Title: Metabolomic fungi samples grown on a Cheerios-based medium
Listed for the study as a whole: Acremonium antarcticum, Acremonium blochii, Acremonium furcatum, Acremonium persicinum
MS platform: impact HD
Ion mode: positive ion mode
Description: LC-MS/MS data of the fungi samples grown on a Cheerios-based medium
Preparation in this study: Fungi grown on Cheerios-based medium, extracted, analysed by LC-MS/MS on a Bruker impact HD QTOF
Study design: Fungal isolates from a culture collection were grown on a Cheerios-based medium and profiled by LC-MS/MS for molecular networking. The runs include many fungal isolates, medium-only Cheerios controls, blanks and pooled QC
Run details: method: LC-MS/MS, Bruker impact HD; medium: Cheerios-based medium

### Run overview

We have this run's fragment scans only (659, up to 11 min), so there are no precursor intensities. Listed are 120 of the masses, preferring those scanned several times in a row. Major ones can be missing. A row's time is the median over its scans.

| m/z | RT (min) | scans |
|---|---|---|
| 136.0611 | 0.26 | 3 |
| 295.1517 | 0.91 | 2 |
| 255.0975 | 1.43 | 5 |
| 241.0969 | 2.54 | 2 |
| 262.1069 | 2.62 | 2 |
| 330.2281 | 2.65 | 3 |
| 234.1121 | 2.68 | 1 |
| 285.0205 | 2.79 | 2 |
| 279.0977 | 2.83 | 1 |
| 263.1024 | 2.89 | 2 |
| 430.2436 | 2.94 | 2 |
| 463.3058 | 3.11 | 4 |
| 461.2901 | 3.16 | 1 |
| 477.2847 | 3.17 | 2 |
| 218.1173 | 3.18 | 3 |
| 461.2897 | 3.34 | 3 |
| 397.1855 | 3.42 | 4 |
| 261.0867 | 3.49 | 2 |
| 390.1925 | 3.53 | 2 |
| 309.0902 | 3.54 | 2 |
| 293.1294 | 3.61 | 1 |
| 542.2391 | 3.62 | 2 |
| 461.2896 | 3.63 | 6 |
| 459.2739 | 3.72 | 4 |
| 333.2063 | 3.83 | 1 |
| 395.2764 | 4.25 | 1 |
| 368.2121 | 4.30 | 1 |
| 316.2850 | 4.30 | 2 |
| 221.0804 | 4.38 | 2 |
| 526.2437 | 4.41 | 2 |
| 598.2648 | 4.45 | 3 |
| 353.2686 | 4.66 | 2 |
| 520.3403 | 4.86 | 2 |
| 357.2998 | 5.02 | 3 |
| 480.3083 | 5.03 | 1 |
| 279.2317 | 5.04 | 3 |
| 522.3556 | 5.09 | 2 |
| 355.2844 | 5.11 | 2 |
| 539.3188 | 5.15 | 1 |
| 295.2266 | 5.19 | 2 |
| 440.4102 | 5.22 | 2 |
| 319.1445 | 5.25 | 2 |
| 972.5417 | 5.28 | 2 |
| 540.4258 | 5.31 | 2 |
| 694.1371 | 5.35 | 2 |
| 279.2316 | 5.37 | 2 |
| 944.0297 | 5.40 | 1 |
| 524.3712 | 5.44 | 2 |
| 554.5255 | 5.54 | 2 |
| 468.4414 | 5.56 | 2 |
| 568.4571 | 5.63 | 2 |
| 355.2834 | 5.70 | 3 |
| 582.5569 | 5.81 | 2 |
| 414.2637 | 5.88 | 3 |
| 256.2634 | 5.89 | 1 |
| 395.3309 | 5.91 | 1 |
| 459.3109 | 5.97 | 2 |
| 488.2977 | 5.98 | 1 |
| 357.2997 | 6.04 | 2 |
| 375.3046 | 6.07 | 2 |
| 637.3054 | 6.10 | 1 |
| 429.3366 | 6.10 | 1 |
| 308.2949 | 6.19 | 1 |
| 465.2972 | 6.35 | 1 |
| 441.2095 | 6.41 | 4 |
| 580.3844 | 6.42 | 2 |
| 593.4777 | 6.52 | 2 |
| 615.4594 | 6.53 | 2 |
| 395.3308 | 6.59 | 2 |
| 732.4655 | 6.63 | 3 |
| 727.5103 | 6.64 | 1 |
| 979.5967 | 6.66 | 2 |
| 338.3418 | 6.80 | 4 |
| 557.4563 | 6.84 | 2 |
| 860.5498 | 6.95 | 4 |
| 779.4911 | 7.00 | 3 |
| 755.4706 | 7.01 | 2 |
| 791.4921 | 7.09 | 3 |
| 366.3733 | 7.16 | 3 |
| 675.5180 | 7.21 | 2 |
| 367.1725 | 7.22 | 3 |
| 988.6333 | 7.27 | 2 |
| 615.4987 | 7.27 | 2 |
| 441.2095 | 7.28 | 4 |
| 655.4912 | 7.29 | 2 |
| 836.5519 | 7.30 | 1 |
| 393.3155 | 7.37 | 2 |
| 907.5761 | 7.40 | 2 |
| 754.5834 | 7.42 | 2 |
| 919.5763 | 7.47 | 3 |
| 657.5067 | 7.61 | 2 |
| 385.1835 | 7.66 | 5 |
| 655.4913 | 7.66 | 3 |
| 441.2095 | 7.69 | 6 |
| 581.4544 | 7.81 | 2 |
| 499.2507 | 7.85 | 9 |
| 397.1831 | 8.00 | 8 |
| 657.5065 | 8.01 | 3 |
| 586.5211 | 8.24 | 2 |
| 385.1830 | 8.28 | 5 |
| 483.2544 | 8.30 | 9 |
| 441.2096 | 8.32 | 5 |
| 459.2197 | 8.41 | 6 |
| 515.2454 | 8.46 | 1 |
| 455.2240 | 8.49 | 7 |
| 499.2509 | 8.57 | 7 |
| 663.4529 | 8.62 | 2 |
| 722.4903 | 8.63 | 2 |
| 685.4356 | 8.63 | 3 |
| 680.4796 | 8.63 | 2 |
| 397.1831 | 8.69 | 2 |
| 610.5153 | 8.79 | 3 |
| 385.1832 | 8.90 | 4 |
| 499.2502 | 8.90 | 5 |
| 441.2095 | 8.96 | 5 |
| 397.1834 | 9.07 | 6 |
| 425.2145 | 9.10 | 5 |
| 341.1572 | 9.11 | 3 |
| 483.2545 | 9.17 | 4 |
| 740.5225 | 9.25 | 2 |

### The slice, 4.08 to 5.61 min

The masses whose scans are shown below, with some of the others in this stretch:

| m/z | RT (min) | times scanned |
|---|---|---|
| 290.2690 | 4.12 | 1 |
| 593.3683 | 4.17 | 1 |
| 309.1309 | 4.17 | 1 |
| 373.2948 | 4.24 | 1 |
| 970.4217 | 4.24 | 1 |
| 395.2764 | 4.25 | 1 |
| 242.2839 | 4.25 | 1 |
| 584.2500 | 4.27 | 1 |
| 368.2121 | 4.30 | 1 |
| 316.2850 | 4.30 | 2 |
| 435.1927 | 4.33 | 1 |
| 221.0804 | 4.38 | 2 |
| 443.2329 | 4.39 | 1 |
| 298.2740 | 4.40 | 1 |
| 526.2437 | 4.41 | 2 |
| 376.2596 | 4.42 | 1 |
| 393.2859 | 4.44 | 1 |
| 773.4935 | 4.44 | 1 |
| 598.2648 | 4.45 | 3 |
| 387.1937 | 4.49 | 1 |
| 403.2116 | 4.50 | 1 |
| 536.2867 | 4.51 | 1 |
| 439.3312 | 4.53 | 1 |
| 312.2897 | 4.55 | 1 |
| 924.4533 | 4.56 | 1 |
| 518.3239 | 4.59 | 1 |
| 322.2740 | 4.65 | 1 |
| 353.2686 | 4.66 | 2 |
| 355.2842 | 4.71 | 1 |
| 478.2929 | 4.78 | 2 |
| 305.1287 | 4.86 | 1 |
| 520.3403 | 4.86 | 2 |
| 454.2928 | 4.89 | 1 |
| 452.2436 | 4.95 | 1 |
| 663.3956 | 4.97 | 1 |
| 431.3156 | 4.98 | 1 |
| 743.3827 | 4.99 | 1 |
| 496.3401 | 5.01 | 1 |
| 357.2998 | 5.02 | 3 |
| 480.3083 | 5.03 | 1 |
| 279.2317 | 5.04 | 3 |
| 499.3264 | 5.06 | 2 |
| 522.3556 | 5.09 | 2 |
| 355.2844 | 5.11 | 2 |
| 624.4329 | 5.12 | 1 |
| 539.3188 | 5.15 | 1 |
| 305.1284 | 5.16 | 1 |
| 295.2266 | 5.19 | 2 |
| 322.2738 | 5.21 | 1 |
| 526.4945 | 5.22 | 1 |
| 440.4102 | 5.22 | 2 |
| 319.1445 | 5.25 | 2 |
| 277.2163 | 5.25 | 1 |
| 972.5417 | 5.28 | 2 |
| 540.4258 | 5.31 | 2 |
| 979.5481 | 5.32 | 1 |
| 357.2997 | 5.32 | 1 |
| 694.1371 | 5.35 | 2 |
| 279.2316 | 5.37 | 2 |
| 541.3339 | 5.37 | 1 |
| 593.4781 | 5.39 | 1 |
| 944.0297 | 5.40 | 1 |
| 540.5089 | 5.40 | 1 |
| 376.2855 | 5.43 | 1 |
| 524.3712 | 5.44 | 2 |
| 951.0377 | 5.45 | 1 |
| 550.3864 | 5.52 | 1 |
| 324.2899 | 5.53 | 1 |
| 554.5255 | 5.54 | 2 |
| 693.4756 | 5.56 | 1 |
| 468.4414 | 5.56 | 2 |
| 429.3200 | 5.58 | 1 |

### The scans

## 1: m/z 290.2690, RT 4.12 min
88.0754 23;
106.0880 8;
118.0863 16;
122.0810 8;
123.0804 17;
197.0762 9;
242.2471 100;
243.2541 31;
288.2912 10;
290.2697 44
Ion formula C16H36NO3+; adduct and structure open.
Peak formulas, by exact mass:
- m/z 88.0754 C4H10NO+
- m/z 118.0863 C5H12NO2+ loss of C11H24O
- m/z 122.0810 C4H12NO3+ loss of C12H24
- m/z 242.2471 C15H32NO+ loss of CH4O2
- m/z 290.2697 C16H36NO3+ precursor

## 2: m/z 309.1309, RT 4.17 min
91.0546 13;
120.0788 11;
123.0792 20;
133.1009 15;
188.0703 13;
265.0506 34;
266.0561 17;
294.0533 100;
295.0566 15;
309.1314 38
Small ions: 133.1009 C10H13+.

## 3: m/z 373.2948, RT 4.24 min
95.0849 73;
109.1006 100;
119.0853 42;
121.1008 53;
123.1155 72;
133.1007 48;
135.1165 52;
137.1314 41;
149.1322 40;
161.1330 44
Ion C21H41O5+, likely [M+H]+ of C21H40O5; structure open.
Peak formulas, by exact mass:
- m/z 95.0849 C7H11+
- m/z 109.1006 C8H13+
- m/z 119.0853 C9H11+
- m/z 121.1008 C9H13+
- m/z 123.1155 C9H15+
- m/z 133.1007 C10H13+
- m/z 135.1165 C10H15+
- m/z 137.1314 C10H17+
- m/z 149.1322 C11H17+

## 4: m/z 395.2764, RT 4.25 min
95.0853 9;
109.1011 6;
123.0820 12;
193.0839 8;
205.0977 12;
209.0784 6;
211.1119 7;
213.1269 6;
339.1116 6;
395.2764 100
Elutes with scan 3, and the two masses fit one molecule, C21H40O5, as [M+H]+ there and [M+Na]+ here. The ion is then C21H40NaO5+.

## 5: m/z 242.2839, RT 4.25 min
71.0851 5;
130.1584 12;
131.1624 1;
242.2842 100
Ion formula C16H36N+; adduct and structure open. Class: Organonitrogen compounds.
Peak formulas, by exact mass:
- m/z 71.0851 C5H11+ loss of C11H25N
- m/z 130.1584 C8H20N+ loss of C8H16
- m/z 242.2842 C16H36N+ precursor

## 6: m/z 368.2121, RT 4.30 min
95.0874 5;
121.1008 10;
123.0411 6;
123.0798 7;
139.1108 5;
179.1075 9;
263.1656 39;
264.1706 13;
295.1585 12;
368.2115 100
Small ions: 121.1008 C9H13+.

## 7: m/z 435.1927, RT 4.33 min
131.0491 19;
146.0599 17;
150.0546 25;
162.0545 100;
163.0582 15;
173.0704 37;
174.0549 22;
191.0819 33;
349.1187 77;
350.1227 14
Ion formula C25H27N2O5+; adduct and structure open. Class: Carboxylic acids and derivatives.
Peak formulas, by exact mass:
- m/z 131.0491 C9H7O+
- m/z 146.0599 C9H8NO+
- m/z 150.0546 C8H8NO2+
- m/z 162.0545 C9H8NO2+
- m/z 173.0704 C10H9N2O+
- m/z 174.0549 C10H8NO2+

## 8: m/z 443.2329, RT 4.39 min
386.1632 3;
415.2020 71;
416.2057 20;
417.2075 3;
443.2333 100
Ranked ion formulas (unconfirmed): C26H36O4P+, score 0.61. The first would be C26H35O4P as [M+H]+.

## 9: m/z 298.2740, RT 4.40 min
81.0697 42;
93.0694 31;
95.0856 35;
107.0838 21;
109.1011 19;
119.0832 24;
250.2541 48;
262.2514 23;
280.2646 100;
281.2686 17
Ion formula probably C18H36NO2+. Another ion of the same compound would help confirm this.

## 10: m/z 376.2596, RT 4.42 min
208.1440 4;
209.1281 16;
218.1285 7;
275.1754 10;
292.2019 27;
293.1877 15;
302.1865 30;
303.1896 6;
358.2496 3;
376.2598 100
Ion formula C21H34N3O3+; adduct and structure open. Class: Benzene and substituted derivatives.
Peak formulas, by exact mass:
- m/z 208.1440 C11H18N3O+ loss of C10H16O2
- m/z 209.1281 C11H17N2O2+ loss of C10H17NO
- m/z 218.1285 C12H16N3O+ loss of C9H18O2
- m/z 275.1754 C16H23N2O2+ loss of C5H11NO
- m/z 302.1865 C19H26O3+•
- m/z 376.2598 C21H34N3O3+ precursor

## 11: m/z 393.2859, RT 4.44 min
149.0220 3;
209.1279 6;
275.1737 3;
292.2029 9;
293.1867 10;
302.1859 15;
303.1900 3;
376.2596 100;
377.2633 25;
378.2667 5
Tentatively CC(C)(C)C(=O)Nc1cc(NC(=O)C(C)(C)C)cc(NC(=O)C(C)(C)C)c1 (C21H33N3O3, [M+NH4]+). Class: Benzene and substituted derivatives.
Possible structures for C21H33N3O3 [M+NH4]+ (probability):
- CC(C)(C)C(=O)Nc1cc(NC(=O)C(C)(C)C)cc(NC(=O)C(C)(C)C)c1: 67%
- N-[3,5-bis(2-methylbutanoylamino)phenyl]-2-methylbutanamide, CCC(C)C(=O)Nc1cc(NC(=O)C(C)CC)cc(NC(=O)C(C)CC)c1: 5%
- other: 28%
Peak formulas, by exact mass:
- m/z 209.1279 C11H17N2O2+ loss of C10H20N2O
- m/z 302.1859 C19H26O3+•
- m/z 376.2596 C21H34N3O3+ loss of NH3

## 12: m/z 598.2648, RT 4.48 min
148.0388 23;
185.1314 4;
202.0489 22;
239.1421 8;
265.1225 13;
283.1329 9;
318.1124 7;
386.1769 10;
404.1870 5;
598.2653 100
Ion C32H40NO10+, likely [M+H]+ of C32H39NO10; structure open. Class: Steroids and steroid derivatives.
Possible structures for C32H39NO10 [M+H]+ (probability):
- Pyripyropene B, CCC(=O)OCC1(C)C(OC(C)=O)CCC2(C)C1CC(OC(C)=O)C1(C)Oc3cc(-c4cccnc4)oc(=O)c3C(O)C21: 14%
- Pyripyropene D, CCC(=O)OC1CCC2(C)C(CC(OC(C)=O)C3(C)Oc4cc(-c5cccnc5)oc(=O)c4C(O)C23)C1(C)COC(C)=O: 11%
- Pyripyropene C, CCC(=O)OC1CC2C(C)(COC(C)=O)C(OC(C)=O)CCC2(C)C2C(O)c3c(cc(-c4cccnc4)oc3=O)OC12C: 9%
- other: 66%
Peak formulas, by exact mass:
- m/z 148.0388 C8H6NO2+
- m/z 185.1314 C14H17+
- m/z 202.0489 C11H8NO3+
- m/z 239.1421 C17H19O+
- m/z 283.1329 C18H19O3+
- m/z 318.1124 C20H16NO3+
- m/z 598.2653 C32H40NO10+ precursor

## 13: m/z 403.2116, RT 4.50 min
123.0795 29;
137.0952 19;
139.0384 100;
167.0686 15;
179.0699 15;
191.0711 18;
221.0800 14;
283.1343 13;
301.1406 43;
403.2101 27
[M+H]+ of C23H30O6; probably Citreoviridin, COc1cc(=O)oc(C=CC=CC=CC(C)=CC2(C)OC(C)C(C)(O)C2O)c1C or a near isomer. Class: Pyrans.
Possible structures for C23H30O6 [M+H]+ (probability):
- Citreoviridin, COc1cc(=O)oc(C=CC=CC=CC(C)=CC2(C)OC(C)C(C)(O)C2O)c1C: 26%
- Citreoviridin 1b, COc1cc(C=CC=CC=CC(C)=CC2(C)OC(C)C(C)(O)C2O)oc(=O)c1C: 9%
- COc1cc(=O)oc(C2(C)OC2C(C)=CC(C)=CC2(C)OC(C)C3(C)OC23)c1C: 7%
- other: 58%
Peak formulas, by exact mass:
- m/z 137.0952 C9H13O+
- m/z 139.0384 C7H7O3+
- m/z 167.0686 C9H11O3+
- m/z 179.0699 C10H11O3+
- m/z 221.0800 C12H13O4+ loss of C11H18O2
- m/z 403.2101 C23H31O6+ precursor

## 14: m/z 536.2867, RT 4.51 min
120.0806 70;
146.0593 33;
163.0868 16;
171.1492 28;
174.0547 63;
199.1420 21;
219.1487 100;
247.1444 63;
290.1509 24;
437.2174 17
Ion C29H38N5O5+, likely [M+H]+ of C29H37N5O5; structure open.
Peak formulas, by exact mass:
- m/z 120.0806 C8H10N+
- m/z 146.0593 C9H8NO+
- m/z 163.0868 C9H11N2O+
- m/z 171.1492 C9H19N2O+
- m/z 174.0547 C10H8NO2+
- m/z 219.1487 C13H19N2O+
- m/z 437.2174 C24H29N4O4+ loss of C5H9NO

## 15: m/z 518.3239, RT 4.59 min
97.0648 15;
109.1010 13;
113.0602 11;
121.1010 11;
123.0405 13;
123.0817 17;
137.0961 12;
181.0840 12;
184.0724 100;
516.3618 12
Tentatively the lipid LPC 18:3 (C26H48NO7P, [M+H]+).
Peak formulas, by exact mass:
- m/z 97.0648 C6H9O+
- m/z 109.1010 C8H13+
- m/z 121.1010 C9H13+
- m/z 137.0961 C9H13O+
- m/z 184.0724 C5H15NO4P+

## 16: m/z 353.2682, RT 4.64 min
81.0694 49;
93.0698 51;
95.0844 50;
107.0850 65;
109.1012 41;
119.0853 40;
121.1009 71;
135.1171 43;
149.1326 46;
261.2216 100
Ion formula C21H37O4+; adduct and structure open.
Peak formulas, by exact mass:
- m/z 81.0694 C6H9+
- m/z 93.0698 C7H9+
- m/z 95.0844 C7H11+
- m/z 107.0850 C8H11+
- m/z 109.1012 C8H13+
- m/z 119.0853 C9H11+
- m/z 121.1009 C9H13+
- m/z 135.1171 C10H15+
- m/z 149.1326 C11H17+

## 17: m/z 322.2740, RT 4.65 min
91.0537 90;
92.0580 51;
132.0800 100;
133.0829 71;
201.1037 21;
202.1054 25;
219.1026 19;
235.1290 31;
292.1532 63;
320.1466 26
Ion formula C20H36NO2+; adduct and structure open. Some main peaks are unassigned, so the spectrum may be mixed.

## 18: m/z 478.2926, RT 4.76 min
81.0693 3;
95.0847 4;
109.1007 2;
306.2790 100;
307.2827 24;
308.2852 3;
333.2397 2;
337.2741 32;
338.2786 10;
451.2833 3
lysophosphatidylethanolamine; LPE 18:2; C23H44NO7P; [M+H]+. The chain is known only by its carbons and double bonds.
Peak formulas, by exact mass:
- m/z 306.2790 C20H36NO+ loss of C3H9O6P

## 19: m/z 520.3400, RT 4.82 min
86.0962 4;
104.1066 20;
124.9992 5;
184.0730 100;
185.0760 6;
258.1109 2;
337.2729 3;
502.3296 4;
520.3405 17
Lipid: LPC 18:2 (C26H50NO7P, [M+H]+).
Peak formulas, by exact mass:
- m/z 86.0962 C5H12N+
- m/z 104.1066 C5H14NO+
- m/z 124.9992 C2H6O4P+
- m/z 184.0730 C5H15NO4P+
- m/z 520.3405 C26H51NO7P+ precursor

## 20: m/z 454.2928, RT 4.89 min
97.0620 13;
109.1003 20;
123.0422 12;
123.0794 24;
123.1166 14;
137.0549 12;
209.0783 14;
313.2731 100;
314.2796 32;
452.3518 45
LPE 16:0, C21H44NO7P, [M+H]+; lysophosphatidylethanolamine by its class-specific fragments.
Peak formulas, by exact mass:
- m/z 109.1003 C8H13+
- m/z 123.1166 C9H15+
- m/z 313.2731 C19H37O3+ loss of C2H8NO4P

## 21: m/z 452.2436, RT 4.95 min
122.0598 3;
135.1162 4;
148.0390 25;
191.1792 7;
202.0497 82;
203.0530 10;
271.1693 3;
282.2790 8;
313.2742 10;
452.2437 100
Tentatively GERI-BP001, CC(=O)OC1CCC2(C)C3Cc4c(cc(-c5cccnc5)oc4=O)OC3(C)CCC2C1(C)C (C27H33NO5, [M+H]+). Class: Naphthopyrans.
Possible structures for C27H33NO5 [M+H]+ (probability):
- GERI-BP001, CC(=O)OC1CCC2(C)C3Cc4c(cc(-c5cccnc5)oc4=O)OC3(C)CCC2C1(C)C: 64%
- COC(=O)C1CCC2(C)C3Cc4c(cc(-c5cccnc5)oc4=O)OC3(C)CCC2C1(C)C: 4%
- other: 32%
Peak formulas, by exact mass:
- m/z 135.1162 C10H15+
- m/z 148.0390 C8H6NO2+
- m/z 191.1792 C14H23+
- m/z 202.0497 C11H8NO3+
- m/z 452.2437 C27H34NO5+ precursor

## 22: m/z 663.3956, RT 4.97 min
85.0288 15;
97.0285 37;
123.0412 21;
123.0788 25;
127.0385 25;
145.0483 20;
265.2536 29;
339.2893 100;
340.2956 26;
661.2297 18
Ion formula probably C33H59O13+.
Peak formulas, by exact mass:
- m/z 85.0288 C4H5O2+
- m/z 97.0285 C5H5O2+
- m/z 127.0385 C6H7O3+
- m/z 145.0483 C6H9O4+
- m/z 339.2893 C21H39O3+

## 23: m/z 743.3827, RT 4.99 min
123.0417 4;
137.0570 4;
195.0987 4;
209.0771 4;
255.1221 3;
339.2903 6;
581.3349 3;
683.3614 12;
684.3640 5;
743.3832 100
Formula only (level 4): C40H48F2N8O4, [M+H]+.
Peak formulas, by exact mass:
- m/z 255.1221 C14H15N4O+
- m/z 683.3614 C38H45F2N8O2+ loss of C2H4O2
- m/z 743.3832 C40H49F2N8O4+ precursor

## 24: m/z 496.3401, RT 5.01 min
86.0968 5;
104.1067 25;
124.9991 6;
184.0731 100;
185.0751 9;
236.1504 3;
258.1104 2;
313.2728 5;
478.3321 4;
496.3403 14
lysophosphatidylcholine; LPC 16:0; C24H50NO7P; [M+H]+.
Peak formulas, by exact mass:
- m/z 86.0968 C5H12N+
- m/z 104.1067 C5H14NO+
- m/z 124.9991 C2H6O4P+
- m/z 184.0731 C5H15NO4P+
- m/z 313.2728 C19H37O3+ loss of C5H14NO4P
- m/z 496.3403 C24H51NO7P+ precursor

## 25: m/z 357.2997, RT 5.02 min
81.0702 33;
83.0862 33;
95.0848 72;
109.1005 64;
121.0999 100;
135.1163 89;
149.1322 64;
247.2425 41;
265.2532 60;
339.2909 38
Lipid MG 18:1 (C21H40O4, [M+H]+), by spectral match. Belongs to monoacylglycerol.
Peak formulas, by exact mass:
- m/z 81.0702 C6H9+
- m/z 95.0848 C7H11+
- m/z 109.1005 C8H13+
- m/z 121.0999 C9H13+
- m/z 135.1163 C10H15+
- m/z 149.1322 C11H17+

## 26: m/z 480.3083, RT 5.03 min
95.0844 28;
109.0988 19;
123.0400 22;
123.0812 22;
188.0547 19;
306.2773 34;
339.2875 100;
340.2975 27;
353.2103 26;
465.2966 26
Fragments are those of a lysophosphatidylethanolamine. Mass fits LPE 18:1, C23H46NO7P, as [M+H]+.
Peak formulas, by exact mass:
- m/z 95.0844 C7H11+
- m/z 306.2773 C20H36NO+
- m/z 339.2875 C21H39O3+ loss of C2H8NO4P

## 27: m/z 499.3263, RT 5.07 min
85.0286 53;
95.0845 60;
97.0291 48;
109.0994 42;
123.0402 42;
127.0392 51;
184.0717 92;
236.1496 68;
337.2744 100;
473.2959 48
Small ions: 95.0845 C7H11+, 85.0286 C4H5O2+.

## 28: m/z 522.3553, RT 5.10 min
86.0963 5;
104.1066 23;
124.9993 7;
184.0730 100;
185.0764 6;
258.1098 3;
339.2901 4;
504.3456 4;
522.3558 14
Lipid: LPC 18:1 (C26H52NO7P, [M+H]+).
Peak formulas, by exact mass:
- m/z 86.0963 C5H12N+
- m/z 104.1066 C5H14NO+
- m/z 124.9993 C2H6O4P+
- m/z 184.0730 C5H15NO4P+
- m/z 522.3558 C26H53NO7P+ precursor

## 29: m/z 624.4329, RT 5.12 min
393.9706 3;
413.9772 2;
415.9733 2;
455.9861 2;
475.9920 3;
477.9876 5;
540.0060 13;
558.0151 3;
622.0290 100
Ion formula C32H58N5O7+; adduct and structure open. This scan alone may not settle the call. Some main peaks are unassigned, so the spectrum may be mixed.

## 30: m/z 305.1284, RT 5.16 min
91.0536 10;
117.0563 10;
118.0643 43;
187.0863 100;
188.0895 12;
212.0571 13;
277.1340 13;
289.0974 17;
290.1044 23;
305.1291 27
Ion C19H17N2O2+, likely [M+H]+ of C19H16N2O2; structure open. Class: Diazines.
Possible structures for C19H16N2O2 [M+H]+ (probability):
- 3,6-dibenzylidene-5-methoxypyrazin-2-one, COc1nc(=Cc2ccccc2)c(=O)[nH]c1=Cc1ccccc1: 48%
- 3,6-dibenzylidene-1-methylpiperazine-2,5-dione, Cn1c(=Cc2ccccc2)c(O)nc(=Cc2ccccc2)c1=O: 4%
- other: 48%
Peak formulas, by exact mass:
- m/z 91.0536 C7H7+
- m/z 117.0563 C8H7N+•
- m/z 118.0643 C8H8N+ loss of C11H9NO2
- m/z 187.0863 C11H11N2O+ loss of C8H6O
- m/z 212.0571 C12H8N2O2+•
- m/z 290.1044 C18H14N2O2+•
- m/z 305.1291 C19H17N2O2+ precursor

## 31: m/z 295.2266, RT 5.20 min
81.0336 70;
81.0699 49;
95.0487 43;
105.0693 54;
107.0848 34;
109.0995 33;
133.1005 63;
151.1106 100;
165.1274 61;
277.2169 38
Tentatively the lipid FA 18:3;O (C18H30O3, [M+H]+).
Peak formulas, by exact mass:
- m/z 81.0336 C5H5O+
- m/z 81.0699 C6H9+
- m/z 95.0487 C6H7O+
- m/z 105.0693 C8H9+ loss of C10H22O3
- m/z 107.0848 C8H11+ loss of C10H20O3
- m/z 133.1005 C10H13+ loss of C8H18O3
- m/z 151.1106 C10H15O+ loss of C8H16O2
- m/z 165.1274 C11H17O+ loss of C7H14O2

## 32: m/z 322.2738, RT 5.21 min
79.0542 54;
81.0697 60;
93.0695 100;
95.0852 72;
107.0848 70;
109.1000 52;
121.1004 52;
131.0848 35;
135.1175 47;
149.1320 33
Ion C20H36NO2+, likely [M+H]+ of C20H35NO2; structure open.
Peak formulas, by exact mass:
- m/z 79.0542 C6H7+
- m/z 81.0697 C6H9+
- m/z 93.0695 C7H9+
- m/z 95.0852 C7H11+
- m/z 107.0848 C8H11+
- m/z 109.1000 C8H13+
- m/z 121.1004 C9H13+
- m/z 131.0848 C10H11+
- m/z 149.1320 C11H17+ loss of C9H19NO2

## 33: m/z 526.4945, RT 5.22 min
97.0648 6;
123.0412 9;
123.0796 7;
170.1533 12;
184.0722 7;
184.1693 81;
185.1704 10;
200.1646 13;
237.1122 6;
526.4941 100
Ion formula probably C31H64N3O3+. This scan alone may not settle the call.
Peak formulas, by exact mass:
- m/z 97.0648 C6H9O+
- m/z 170.1533 C10H20NO+
- m/z 184.1693 C11H22NO+
- m/z 200.1646 C11H22NO2+
- m/z 526.4941 C31H64N3O3+ precursor

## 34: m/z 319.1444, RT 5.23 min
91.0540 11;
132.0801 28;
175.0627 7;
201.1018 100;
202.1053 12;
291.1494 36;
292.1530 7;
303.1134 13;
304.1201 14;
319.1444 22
Ion C20H19N2O2+, likely [M+H]+ of C20H18N2O2; structure open. Class: Diazines.
Possible structures for C20H18N2O2 [M+H]+ (probability):
- 3,6-dibenzylidene-1,4-dimethylpiperazine-2,5-dione, Cn1c(=O)c(=Cc2ccccc2)n(C)c(=O)c1=Cc1ccccc1: 12%
- 3,6-dibenzylidene-5-methoxy-1-methylpyrazin-2-one, COc1nc(=Cc2ccccc2)c(=O)n(C)c1=Cc1ccccc1 (in silico): 12%
- other: 76%
Peak formulas, by exact mass:
- m/z 91.0540 C7H7+
- m/z 132.0801 C9H10N+ loss of C11H9NO2
- m/z 201.1018 C12H13N2O+ loss of C8H6O
- m/z 304.1201 C19H16N2O2+•
- m/z 319.1444 C20H19N2O2+ precursor

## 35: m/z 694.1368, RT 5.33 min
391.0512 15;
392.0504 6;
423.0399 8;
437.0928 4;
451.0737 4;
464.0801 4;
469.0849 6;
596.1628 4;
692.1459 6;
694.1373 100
Ranked ion formulas (unconfirmed): C29H32N3O13S2+, score 0.11.

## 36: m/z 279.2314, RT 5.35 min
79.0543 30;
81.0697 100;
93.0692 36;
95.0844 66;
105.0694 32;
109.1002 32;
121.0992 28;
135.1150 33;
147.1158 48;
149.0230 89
Ion formula C18H31O2+; adduct and structure open. Class: Fatty Acyls. Possibly formed in the source.
Peak formulas, by exact mass:
- m/z 79.0543 C6H7+
- m/z 81.0697 C6H9+ loss of C12H22O2
- m/z 93.0692 C7H9+ loss of C11H22O2
- m/z 95.0844 C7H11+ loss of C11H20O2
- m/z 105.0694 C8H9+ loss of C10H22O2
- m/z 109.1002 C8H13+ loss of C10H18O2
- m/z 147.1158 C11H15+ loss of C7H16O2

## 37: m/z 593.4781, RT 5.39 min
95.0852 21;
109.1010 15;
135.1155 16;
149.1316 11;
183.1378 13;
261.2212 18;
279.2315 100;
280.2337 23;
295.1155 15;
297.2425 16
Ion formula C36H65O6+; adduct and structure open.
Peak formulas, by exact mass:
- m/z 95.0852 C7H11+
- m/z 109.1010 C8H13+
- m/z 135.1155 C10H15+
- m/z 149.1316 C11H17+
- m/z 183.1378 C11H19O2+
- m/z 261.2212 C18H29O+
- m/z 279.2315 C18H31O2+
- m/z 297.2425 C18H33O3+

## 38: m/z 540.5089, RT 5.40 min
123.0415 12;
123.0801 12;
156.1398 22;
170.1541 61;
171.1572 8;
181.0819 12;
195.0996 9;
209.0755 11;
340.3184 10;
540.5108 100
Unassigned.

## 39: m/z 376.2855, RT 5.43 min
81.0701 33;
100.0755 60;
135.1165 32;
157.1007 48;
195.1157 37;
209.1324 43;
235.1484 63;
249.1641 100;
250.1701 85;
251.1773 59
Small ions: 157.1007 C12H13+, 135.1165 C10H15+, 100.0755 C5H10NO+, 81.0701 C6H9+.

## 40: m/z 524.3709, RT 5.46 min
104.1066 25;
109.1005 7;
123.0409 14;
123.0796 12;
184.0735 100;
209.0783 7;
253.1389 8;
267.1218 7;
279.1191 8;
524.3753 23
Level 3: LPC 18:0 | C26H54NO7P | [M+H]+.
Peak formulas, by exact mass:
- m/z 104.1066 C5H14NO+
- m/z 109.1005 C8H13+
- m/z 184.0735 C5H15NO4P+

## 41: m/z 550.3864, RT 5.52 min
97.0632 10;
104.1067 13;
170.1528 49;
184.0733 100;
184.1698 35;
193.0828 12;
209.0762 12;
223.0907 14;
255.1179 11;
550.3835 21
Fragments are those of a lysophosphatidylcholine. Mass fits LPC 20:1, C28H56NO7P, as [M+H]+.
Peak formulas, by exact mass:
- m/z 104.1067 C5H14NO+
- m/z 170.1528 C10H20NO+
- m/z 184.0733 C5H15NO4P+
- m/z 550.3835 C28H57NO7P+ precursor

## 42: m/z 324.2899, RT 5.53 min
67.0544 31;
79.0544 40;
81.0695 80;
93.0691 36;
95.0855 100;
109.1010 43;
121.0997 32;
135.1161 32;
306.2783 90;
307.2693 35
Ion formula C20H38NO2+; adduct and structure open.
Peak formulas, by exact mass:
- m/z 67.0544 C5H7+
- m/z 79.0544 C6H7+
- m/z 81.0695 C6H9+
- m/z 93.0691 C7H9+
- m/z 95.0855 C7H11+
- m/z 109.1010 C8H13+
- m/z 121.0997 C9H13+
- m/z 135.1161 C10H15+ loss of C10H23NO2
- m/z 306.2783 C20H36NO+ loss of H2O

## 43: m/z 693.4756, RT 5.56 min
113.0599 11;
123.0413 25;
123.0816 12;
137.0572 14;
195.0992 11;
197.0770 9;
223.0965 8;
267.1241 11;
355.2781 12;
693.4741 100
Small ions: 113.0599 C6H9O2+.

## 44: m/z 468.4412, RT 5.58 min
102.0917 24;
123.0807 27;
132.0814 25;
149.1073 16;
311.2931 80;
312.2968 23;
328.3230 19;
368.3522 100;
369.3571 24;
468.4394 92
Ion formula C29H58NO3+; adduct and structure open.
Peak formulas, by exact mass:
- m/z 102.0917 C5H12NO+
- m/z 311.2931 C20H39O2+ loss of C9H19NO
- m/z 368.3522 C23H46NO2+ loss of C6H12O
- m/z 468.4394 C29H58NO3+ precursor

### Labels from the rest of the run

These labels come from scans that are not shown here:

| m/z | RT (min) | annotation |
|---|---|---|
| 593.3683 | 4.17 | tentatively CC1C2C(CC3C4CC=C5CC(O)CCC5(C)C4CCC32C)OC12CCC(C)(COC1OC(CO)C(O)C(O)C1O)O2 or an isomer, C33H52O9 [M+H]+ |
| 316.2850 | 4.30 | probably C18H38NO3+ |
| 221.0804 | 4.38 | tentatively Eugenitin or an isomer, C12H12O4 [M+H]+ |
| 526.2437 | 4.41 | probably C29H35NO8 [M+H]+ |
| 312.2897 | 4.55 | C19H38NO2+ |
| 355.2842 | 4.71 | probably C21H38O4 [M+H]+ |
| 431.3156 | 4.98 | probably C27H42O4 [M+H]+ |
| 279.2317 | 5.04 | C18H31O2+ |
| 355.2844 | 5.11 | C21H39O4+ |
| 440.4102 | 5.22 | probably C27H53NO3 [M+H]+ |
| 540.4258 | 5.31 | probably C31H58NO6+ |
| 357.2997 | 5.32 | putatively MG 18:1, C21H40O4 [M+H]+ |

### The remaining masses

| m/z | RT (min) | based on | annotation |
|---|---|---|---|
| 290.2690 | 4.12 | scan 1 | C16H36NO3+ |
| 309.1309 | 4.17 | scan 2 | no label |
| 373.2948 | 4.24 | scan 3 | probably C21H40O5 [M+H]+ |
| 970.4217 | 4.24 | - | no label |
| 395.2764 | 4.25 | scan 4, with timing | probably [M+Na]+ of the molecule that gives 373.2948 (C21H40O5) |
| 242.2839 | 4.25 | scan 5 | C16H36N+ |
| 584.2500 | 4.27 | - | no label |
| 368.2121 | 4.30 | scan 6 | no label |
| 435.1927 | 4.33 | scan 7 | C25H27N2O5+ |
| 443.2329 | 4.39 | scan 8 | no label |
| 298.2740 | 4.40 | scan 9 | tentatively C18H36NO2+ |
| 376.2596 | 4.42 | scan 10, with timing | probably [M+H]+ of the molecule that gives 393.2859 (C21H33N3O3), usually a lab contaminant |
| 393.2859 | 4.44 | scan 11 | tentatively CC(C)(C)C(=O)Nc1cc(NC(=O)C(C)(C)C)cc(NC(=O)C(C)(C)C)c1, C21H33N3O3 [M+NH4]+, usually a lab contaminant |
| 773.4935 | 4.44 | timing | probably [2M+Na]+ of the molecule that gives 393.2859 (C21H33N3O3), usually a lab contaminant |
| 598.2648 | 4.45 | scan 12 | probably C32H39NO10 [M+H]+ |
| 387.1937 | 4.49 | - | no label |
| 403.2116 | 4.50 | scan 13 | likely Citreoviridin or an isomer, C23H30O6 [M+H]+ |
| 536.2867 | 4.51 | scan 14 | probably C29H37N5O5 [M+H]+ |
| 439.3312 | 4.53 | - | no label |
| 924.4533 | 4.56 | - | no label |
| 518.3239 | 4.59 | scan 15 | tentatively LPC 18:3, C26H48NO7P [M+H]+ |
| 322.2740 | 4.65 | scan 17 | probably C20H36NO2+ (the spectrum may be mixed) |
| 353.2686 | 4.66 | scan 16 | C21H37O4+ |
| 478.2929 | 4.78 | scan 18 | LPE 18:2, C23H44NO7P [M+H]+ |
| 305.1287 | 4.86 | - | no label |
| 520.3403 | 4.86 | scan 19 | LPC 18:2, C26H50NO7P [M+H]+ |
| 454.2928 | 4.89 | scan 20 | LPE 16:0, C21H44NO7P [M+H]+ |
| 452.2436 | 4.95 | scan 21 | tentatively GERI-BP001, C27H33NO5 [M+H]+ |
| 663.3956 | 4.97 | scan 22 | tentatively C33H59O13+ |
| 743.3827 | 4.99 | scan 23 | probably C40H48F2N8O4 [M+H]+ |
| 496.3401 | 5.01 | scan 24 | LPC 16:0, C24H50NO7P [M+H]+ |
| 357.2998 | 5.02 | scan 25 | putatively MG 18:1, C21H40O4 [M+H]+ |
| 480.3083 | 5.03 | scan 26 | LPE 18:1, C23H46NO7P [M+H]+ |
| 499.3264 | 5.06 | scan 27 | no label |
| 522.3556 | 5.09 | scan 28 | LPC 18:1, C26H52NO7P [M+H]+ |
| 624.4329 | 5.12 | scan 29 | probably C32H58N5O7+ (the spectrum may be mixed) |
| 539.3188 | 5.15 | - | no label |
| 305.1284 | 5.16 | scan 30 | probably C19H16N2O2 [M+H]+ |
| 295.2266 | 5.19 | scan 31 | tentatively FA 18:3;O, C18H30O3 [M+H]+ |
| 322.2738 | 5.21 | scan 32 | probably C20H35NO2 [M+H]+ |
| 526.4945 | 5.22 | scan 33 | tentatively C31H64N3O3+ |
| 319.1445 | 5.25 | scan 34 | probably C20H18N2O2 [M+H]+ |
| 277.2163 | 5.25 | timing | probably [M+H-H2O]+ of the molecule that gives 295.2266 (tentatively FA 18:3;O) |
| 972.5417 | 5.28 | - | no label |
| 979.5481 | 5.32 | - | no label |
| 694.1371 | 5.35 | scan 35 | no label |
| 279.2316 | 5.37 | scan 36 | C18H31O2+ |
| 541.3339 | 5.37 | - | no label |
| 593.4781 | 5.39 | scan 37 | C36H65O6+ |
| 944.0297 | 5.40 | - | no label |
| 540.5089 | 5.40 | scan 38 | no label |
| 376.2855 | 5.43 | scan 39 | no label |
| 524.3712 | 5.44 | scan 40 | LPC 18:0, C26H54NO7P [M+H]+ |
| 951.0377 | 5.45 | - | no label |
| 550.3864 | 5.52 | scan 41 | LPC 20:1, C28H56NO7P [M+H]+ |
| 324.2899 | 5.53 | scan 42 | C20H38NO2+ |
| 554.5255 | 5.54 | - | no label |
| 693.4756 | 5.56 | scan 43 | no label |
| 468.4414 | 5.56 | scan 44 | C29H58NO3+ |
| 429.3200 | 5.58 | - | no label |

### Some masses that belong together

- At 4.24 min, 2 masses probably come from one molecule, C21H40O5: 373.2948 [M+H]+ and 395.2764 [M+Na]+.
- At 4.44 min, 3 masses probably come from one molecule, tentatively CC(C)(C)C(=O)Nc1cc(NC(=O)C(C)(C)C)cc(NC(=O)C(C)(C)C)c1 (C21H33N3O3), usually a lab contaminant: 393.2859 [M+NH4]+, 376.2596 [M+H]+ and 773.4935 [2M+Na]+.
- At 5.19 min, 2 masses probably come from one molecule, tentatively FA 18:3;O (C18H30O3): 295.2266 [M+H]+ and 277.2163 [M+H-H2O]+.